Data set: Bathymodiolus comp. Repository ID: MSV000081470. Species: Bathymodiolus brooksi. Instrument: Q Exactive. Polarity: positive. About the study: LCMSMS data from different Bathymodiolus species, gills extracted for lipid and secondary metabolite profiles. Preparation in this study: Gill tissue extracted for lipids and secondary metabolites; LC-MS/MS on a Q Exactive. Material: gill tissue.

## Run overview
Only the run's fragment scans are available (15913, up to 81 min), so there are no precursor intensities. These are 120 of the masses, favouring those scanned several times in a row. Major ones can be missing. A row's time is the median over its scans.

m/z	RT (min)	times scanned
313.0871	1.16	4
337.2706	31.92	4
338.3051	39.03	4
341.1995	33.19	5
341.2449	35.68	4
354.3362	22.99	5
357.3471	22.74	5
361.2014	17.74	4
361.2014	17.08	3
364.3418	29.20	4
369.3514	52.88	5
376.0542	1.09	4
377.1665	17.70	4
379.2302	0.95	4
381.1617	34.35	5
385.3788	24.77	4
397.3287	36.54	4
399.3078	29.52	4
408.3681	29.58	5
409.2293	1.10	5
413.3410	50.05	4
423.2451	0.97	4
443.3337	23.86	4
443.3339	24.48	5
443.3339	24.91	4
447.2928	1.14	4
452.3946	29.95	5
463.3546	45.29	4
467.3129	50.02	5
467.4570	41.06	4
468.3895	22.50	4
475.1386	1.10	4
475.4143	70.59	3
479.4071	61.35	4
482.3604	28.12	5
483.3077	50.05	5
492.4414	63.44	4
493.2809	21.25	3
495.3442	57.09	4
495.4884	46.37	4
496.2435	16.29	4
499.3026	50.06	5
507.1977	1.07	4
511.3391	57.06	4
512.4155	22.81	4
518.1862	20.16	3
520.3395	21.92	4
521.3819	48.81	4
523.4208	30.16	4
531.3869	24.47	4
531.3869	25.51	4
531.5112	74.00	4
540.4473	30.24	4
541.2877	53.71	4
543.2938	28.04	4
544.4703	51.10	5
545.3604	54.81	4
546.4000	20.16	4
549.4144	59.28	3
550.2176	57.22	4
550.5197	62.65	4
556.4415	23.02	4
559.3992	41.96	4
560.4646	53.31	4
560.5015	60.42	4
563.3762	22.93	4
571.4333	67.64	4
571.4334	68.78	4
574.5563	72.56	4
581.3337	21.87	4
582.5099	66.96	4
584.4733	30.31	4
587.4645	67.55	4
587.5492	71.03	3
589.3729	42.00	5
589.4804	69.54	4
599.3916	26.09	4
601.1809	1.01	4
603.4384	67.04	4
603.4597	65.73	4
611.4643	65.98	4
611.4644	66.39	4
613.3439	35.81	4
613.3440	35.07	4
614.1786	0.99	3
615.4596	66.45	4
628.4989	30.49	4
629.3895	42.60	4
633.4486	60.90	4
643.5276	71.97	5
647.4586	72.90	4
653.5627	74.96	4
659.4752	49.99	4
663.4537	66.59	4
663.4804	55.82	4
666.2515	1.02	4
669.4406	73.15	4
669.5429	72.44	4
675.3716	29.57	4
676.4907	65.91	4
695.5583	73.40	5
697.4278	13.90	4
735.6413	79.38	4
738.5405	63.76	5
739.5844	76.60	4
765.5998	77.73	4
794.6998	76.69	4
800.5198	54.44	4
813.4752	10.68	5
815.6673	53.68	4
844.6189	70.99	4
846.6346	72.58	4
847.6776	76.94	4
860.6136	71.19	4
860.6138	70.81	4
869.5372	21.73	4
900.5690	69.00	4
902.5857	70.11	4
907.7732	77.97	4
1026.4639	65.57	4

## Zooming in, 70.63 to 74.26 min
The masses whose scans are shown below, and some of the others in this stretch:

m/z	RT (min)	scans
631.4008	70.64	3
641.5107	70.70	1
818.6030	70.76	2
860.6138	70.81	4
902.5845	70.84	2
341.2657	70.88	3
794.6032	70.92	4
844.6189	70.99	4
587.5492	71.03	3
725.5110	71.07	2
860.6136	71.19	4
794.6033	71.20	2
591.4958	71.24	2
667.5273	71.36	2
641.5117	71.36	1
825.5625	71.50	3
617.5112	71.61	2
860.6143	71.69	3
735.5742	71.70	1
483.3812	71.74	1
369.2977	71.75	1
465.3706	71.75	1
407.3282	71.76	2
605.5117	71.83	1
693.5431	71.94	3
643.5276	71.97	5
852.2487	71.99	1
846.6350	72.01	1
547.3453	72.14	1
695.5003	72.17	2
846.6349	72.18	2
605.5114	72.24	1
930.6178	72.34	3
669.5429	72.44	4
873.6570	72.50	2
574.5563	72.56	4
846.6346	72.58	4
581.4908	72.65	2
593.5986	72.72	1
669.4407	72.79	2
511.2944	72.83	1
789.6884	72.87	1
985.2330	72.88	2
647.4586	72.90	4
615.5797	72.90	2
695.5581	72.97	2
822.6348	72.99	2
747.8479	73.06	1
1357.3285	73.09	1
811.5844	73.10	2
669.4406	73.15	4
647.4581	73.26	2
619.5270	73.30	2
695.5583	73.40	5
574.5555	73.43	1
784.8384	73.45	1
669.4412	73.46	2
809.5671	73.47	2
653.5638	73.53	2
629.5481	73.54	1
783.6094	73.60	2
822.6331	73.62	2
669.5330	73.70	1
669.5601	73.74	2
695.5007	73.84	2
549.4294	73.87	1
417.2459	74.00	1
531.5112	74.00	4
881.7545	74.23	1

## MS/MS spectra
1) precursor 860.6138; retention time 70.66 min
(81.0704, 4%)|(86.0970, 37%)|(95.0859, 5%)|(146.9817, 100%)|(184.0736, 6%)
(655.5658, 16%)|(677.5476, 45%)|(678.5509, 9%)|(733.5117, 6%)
Tentative composition C48H88NNaO8P+. Confidence 0.61.
Assigned peaks: m/z 81.0704 C6H9+; m/z 86.0970 C5H12N+; m/z 95.0859 C7H11+; m/z 146.9817 C2H5NaO4P+; m/z 655.5658 C41H76NaO4+

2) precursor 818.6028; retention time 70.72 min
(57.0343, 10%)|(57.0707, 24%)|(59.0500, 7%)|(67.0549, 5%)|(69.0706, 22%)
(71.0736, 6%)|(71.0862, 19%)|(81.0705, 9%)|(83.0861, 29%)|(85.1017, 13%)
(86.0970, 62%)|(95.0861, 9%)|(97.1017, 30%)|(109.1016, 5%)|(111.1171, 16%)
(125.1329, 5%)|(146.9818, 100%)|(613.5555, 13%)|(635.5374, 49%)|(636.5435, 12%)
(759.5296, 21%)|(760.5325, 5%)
Likely the lipid PC O-38:4 (C46H86NO7P, [M+Na]+). Confidence 0.79.
Assigned peaks: m/z 57.0343 C3H5O+; m/z 57.0707 C4H9+; m/z 59.0500 C3H7O+; m/z 67.0549 C5H7+; m/z 69.0706 C5H9+; m/z 71.0862 C5H11+; m/z 81.0705 C6H9+; m/z 83.0861 C6H11+; m/z 85.1017 C6H13+; m/z 86.0970 C5H12N+; m/z 95.0861 C7H11+; m/z 97.1017 C7H13+; m/z 109.1016 C8H13+; m/z 111.1171 C8H15+; m/z 125.1329 C9H17+; m/z 146.9818 C2H5NaO4P+

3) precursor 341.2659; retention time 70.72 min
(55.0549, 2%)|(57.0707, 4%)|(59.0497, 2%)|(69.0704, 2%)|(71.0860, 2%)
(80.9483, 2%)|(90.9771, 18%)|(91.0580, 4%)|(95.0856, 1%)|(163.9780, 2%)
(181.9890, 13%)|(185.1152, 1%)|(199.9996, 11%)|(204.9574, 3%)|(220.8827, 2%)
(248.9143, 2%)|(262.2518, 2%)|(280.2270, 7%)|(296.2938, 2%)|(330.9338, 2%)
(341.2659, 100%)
Small ions: 71.0860 C5H11+, 69.0704 C5H9+, 59.0497 C3H7O+.

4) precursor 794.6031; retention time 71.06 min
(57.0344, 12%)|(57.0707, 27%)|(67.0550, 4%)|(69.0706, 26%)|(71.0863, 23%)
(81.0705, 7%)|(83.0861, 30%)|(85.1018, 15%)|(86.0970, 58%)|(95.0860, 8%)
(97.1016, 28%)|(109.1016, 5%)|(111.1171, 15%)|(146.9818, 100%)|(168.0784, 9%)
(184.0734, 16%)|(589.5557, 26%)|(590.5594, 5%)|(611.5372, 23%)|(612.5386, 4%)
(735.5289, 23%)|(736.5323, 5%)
C44H86NNaO7P+ fits the precursor's mass; [M+Na]+ of C44H86NO7P. Structure not assigned.
Assigned peaks: m/z 57.0344 C3H5O+; m/z 57.0707 C4H9+; m/z 67.0550 C5H7+; m/z 69.0706 C5H9+; m/z 71.0863 C5H11+; m/z 81.0705 C6H9+; m/z 83.0861 C6H11+; m/z 85.1018 C6H13+; m/z 86.0970 C5H12N+; m/z 95.0860 C7H11+; m/z 97.1016 C7H13+; m/z 109.1016 C8H13+; m/z 111.1171 C8H15+; m/z 146.9818 C2H5NaO4P+

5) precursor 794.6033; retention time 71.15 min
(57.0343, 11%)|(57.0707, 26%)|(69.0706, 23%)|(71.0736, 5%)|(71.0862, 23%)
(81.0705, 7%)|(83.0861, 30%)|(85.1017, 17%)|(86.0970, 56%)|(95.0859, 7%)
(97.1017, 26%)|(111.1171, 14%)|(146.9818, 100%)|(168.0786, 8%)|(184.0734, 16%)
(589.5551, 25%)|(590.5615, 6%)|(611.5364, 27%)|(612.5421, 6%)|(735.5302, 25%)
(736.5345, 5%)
Ion C44H86NNaO7P+; neutral C44H86NO7P, RDBE 3; structure open.
Assigned peaks: m/z 57.0343 C3H5O+; m/z 57.0707 C4H9+; m/z 69.0706 C5H9+; m/z 71.0862 C5H11+; m/z 81.0705 C6H9+; m/z 83.0861 C6H11+; m/z 85.1017 C6H13+; m/z 86.0970 C5H12N+; m/z 95.0859 C7H11+; m/z 97.1017 C7H13+; m/z 111.1171 C8H15+; m/z 146.9818 C2H5NaO4P+; m/z 589.5551 C37H74NaO3+; m/z 735.5302 C41H77NaO7P+ (loss of C3H9N)

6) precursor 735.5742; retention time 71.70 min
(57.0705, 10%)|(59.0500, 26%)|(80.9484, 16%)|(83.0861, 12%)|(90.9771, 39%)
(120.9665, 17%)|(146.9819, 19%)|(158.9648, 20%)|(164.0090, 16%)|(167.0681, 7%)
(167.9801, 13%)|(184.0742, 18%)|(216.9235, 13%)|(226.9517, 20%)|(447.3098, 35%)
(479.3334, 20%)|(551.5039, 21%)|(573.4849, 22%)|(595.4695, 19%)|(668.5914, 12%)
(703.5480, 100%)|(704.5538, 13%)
Small ions: 83.0861 C6H11+, 57.0705 C4H9+.

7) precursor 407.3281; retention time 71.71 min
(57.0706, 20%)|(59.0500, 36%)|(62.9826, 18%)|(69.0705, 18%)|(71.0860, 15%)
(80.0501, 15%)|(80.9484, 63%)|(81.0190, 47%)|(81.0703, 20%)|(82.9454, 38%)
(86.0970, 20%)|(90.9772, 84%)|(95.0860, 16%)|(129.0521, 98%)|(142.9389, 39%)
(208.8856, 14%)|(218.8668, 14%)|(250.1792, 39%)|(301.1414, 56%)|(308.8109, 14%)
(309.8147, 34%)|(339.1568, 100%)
Small ions: 95.0860 C7H11+, 86.0970 C5H12N+, 81.0703 C6H9+, 80.0501 C5H6N+, 71.0860 C5H11+, 69.0705 C5H9+.

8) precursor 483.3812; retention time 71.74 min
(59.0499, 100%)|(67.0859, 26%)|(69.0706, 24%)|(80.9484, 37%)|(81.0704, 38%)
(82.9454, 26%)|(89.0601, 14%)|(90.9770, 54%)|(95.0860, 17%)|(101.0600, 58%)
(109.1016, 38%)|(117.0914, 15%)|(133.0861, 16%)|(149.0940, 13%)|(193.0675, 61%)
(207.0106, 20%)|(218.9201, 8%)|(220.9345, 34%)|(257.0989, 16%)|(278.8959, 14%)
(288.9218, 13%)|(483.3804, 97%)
Small ions: 133.0861 C6H13O3+, 117.0914 C6H13O2+, 109.1016 C8H13+, 101.0600 C5H9O2+, 95.0860 C7H11+, 89.0601 C4H9O2+, 81.0704 C6H9+, 69.0706 C5H9+.

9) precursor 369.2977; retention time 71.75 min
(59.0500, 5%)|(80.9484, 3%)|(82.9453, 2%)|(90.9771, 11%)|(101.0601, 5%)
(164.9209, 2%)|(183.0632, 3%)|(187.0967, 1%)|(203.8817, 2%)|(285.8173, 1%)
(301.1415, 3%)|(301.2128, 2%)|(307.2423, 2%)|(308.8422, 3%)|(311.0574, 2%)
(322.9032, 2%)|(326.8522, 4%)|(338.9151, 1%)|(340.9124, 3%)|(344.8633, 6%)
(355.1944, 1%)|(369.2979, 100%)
Small ions: 101.0601 C5H9O2+.

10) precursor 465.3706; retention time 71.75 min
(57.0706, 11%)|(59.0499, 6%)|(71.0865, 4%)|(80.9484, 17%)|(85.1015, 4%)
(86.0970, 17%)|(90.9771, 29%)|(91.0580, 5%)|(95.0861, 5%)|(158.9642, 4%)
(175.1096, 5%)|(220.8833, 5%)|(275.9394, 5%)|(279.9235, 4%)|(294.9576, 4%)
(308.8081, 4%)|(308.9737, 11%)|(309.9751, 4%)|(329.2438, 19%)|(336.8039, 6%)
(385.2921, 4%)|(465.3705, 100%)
Small ions: 95.0861 C7H11+, 86.0970 C5H12N+, 85.1015 C6H13+.

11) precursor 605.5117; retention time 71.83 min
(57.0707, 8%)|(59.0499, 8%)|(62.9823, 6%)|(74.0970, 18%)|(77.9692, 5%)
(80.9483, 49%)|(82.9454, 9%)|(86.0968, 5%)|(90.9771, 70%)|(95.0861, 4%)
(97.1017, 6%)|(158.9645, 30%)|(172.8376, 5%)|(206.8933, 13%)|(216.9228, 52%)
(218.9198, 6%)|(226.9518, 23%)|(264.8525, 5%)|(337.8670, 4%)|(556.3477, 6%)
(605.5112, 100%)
Likely inorganic or metal-containing ion. Confidence 0.80.

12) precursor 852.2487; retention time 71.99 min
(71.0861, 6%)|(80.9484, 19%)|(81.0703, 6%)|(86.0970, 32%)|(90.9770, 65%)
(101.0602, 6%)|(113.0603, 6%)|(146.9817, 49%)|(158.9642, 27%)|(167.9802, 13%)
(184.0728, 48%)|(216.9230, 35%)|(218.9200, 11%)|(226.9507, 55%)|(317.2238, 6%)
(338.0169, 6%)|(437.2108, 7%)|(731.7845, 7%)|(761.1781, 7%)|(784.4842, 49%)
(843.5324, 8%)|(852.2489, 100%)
Small ions: 113.0603 C6H9O2+, 101.0602 C5H9O2+, 86.0970 C5H12N+, 81.0703 C6H9+, 71.0861 C5H11+.

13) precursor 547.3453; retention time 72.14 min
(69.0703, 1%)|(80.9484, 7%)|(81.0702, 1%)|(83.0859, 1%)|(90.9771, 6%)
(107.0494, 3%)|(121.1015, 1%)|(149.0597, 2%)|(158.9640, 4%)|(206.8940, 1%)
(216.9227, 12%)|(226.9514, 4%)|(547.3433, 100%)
Small ions: 107.0494 C7H7O+, 83.0859 C6H11+, 81.0702 C6H9+.

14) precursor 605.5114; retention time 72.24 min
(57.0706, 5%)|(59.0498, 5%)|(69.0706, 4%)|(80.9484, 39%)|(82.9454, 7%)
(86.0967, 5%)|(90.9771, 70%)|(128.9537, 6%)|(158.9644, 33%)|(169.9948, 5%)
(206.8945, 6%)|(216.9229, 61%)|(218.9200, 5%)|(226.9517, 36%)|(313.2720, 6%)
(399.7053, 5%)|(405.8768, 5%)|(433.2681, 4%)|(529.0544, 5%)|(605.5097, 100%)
Likely inorganic or metal-containing ion. Confidence 0.80.

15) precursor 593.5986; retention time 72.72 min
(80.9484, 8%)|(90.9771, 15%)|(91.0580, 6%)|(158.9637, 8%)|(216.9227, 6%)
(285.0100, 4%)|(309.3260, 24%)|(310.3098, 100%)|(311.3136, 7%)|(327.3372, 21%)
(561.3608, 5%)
Tentative composition C38H77N2O2+. This spectrum alone may not be enough to confirm it.

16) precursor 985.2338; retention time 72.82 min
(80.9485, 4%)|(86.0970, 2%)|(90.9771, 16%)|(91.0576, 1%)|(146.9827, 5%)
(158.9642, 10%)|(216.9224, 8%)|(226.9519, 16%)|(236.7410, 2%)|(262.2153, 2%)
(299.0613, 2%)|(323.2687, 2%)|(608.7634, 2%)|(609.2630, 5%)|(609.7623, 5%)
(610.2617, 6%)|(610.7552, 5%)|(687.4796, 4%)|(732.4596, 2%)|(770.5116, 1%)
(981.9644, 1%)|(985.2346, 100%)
Small ions: 86.0970 C5H12N+.

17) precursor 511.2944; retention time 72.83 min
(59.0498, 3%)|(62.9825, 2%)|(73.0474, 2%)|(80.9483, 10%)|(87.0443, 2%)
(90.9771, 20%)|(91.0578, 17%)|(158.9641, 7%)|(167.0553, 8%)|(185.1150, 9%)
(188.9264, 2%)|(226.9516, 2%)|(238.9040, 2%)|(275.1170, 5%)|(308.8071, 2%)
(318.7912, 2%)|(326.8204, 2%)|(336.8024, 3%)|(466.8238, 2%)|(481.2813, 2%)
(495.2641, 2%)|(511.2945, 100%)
Small ions: 87.0443 C4H7O2+, 59.0498 C3H7O+.

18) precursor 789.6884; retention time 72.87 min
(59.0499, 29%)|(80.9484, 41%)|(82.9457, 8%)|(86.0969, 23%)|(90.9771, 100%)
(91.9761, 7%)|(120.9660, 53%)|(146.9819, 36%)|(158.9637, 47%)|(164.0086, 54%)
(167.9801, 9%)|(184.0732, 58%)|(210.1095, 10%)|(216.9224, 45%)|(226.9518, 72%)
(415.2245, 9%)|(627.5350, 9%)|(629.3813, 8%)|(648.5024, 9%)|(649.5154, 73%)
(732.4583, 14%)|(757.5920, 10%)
Small ions: 86.0969 C5H12N+.

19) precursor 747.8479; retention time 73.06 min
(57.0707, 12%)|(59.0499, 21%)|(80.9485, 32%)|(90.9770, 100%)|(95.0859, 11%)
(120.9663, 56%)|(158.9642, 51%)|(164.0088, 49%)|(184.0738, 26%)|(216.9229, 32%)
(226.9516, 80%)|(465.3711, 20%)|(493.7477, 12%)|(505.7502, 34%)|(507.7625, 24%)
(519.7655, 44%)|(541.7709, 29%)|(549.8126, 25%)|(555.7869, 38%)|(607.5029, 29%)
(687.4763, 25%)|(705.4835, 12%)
Small ions: 95.0859 C7H11+.

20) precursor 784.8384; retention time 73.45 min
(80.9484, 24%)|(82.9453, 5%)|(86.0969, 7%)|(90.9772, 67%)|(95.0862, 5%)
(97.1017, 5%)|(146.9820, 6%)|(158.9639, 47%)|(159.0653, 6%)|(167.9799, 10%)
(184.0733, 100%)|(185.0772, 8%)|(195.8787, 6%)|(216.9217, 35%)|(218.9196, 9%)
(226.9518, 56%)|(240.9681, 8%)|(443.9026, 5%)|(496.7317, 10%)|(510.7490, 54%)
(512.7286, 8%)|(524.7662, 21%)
Small ions: 97.1017 C7H13+, 95.0862 C7H11+, 86.0969 C5H12N+.

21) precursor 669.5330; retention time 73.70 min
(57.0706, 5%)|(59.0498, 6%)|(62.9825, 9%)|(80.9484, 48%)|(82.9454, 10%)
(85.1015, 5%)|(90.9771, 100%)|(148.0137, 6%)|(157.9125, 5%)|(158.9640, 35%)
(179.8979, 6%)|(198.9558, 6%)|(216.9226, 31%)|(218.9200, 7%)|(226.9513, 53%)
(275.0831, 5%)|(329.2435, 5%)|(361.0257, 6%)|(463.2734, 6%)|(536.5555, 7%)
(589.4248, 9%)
Likely inorganic or metal-containing ion. Confidence 0.80.

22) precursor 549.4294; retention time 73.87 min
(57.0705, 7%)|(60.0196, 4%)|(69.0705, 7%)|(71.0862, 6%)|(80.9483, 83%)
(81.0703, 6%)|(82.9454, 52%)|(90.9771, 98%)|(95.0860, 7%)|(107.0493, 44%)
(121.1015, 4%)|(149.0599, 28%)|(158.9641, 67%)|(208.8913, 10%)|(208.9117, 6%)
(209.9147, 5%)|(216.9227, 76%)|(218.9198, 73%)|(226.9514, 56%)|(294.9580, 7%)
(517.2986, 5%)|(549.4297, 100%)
Small ions: 107.0493 C7H7O+, 95.0860 C7H11+, 81.0703 C6H9+, 71.0862 C5H11+, 69.0705 C5H9+, 57.0705 C4H9+.

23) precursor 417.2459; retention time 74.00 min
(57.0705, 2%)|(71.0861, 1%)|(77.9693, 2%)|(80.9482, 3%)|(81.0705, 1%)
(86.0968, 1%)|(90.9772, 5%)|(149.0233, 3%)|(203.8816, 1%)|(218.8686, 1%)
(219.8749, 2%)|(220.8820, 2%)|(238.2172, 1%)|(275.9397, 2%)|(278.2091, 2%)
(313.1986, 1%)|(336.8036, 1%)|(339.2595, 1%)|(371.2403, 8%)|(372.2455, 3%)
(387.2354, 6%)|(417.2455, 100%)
Small ions: 149.0233 C8H5O3+, 86.0968 C5H12N+, 81.0705 C6H9+, 71.0861 C5H11+, 57.0705 C4H9+.

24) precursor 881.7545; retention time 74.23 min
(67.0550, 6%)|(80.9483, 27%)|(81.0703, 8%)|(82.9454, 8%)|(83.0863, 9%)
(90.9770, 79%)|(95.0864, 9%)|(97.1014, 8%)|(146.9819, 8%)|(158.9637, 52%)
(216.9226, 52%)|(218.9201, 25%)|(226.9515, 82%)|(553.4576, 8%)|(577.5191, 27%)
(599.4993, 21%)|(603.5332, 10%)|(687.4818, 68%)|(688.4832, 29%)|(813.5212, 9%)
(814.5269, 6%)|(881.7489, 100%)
Small ions: 97.1014 C7H13+, 81.0703 C6H9+.

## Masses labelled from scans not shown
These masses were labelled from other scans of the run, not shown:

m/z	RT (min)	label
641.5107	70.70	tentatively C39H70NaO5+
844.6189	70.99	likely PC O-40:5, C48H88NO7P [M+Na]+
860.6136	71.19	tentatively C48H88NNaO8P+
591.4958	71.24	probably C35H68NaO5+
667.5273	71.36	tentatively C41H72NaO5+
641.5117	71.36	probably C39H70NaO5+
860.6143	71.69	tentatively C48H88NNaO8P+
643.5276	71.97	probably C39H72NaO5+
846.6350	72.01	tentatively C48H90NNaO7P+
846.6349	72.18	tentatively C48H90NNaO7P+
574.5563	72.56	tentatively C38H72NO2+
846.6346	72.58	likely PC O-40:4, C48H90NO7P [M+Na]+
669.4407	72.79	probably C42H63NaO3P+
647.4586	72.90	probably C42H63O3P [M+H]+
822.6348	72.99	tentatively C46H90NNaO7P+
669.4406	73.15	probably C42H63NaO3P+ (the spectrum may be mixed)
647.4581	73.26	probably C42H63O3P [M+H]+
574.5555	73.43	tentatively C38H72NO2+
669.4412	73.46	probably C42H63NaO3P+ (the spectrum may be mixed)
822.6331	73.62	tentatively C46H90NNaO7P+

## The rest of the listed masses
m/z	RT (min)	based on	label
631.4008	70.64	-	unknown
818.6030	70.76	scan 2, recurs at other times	likely PC O-38:4, C46H86NO7P [M+Na]+ (perhaps background, or a peak's tail)
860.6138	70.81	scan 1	tentatively C48H88NNaO8P+
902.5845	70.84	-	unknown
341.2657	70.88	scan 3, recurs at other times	unknown (perhaps background, or a peak's tail)
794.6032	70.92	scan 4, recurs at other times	probably C44H86NO7P [M+Na]+ (perhaps background, or a peak's tail)
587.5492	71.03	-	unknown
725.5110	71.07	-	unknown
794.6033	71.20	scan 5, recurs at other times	C44H86NNaO7P+ (perhaps background, or a peak's tail)
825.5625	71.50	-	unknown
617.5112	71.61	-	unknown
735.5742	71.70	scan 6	unknown
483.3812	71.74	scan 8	unknown
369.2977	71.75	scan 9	unknown
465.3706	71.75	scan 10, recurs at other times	unknown (perhaps background, or a peak's tail)
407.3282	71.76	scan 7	unknown
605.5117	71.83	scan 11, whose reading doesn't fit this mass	unknown
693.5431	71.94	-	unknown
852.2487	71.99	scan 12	unknown
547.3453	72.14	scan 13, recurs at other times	unknown (perhaps background, or a peak's tail)
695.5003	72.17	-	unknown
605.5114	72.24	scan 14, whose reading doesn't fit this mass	unknown
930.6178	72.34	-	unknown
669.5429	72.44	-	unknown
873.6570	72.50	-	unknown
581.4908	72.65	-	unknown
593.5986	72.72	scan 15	tentatively C38H77N2O2+
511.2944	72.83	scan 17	unknown
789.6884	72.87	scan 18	unknown
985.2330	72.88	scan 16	unknown
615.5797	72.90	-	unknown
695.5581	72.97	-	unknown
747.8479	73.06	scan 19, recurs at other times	unknown (perhaps background, or a peak's tail)
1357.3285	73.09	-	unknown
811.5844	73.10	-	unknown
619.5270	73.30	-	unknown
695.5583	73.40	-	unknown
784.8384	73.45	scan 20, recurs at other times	unknown (perhaps background, or a peak's tail)
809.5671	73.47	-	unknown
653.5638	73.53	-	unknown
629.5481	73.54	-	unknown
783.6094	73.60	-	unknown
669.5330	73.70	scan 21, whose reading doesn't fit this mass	unknown
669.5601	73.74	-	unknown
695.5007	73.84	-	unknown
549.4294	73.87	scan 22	unknown
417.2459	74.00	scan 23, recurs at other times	unknown (perhaps background, or a peak's tail)
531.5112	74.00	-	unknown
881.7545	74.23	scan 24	unknown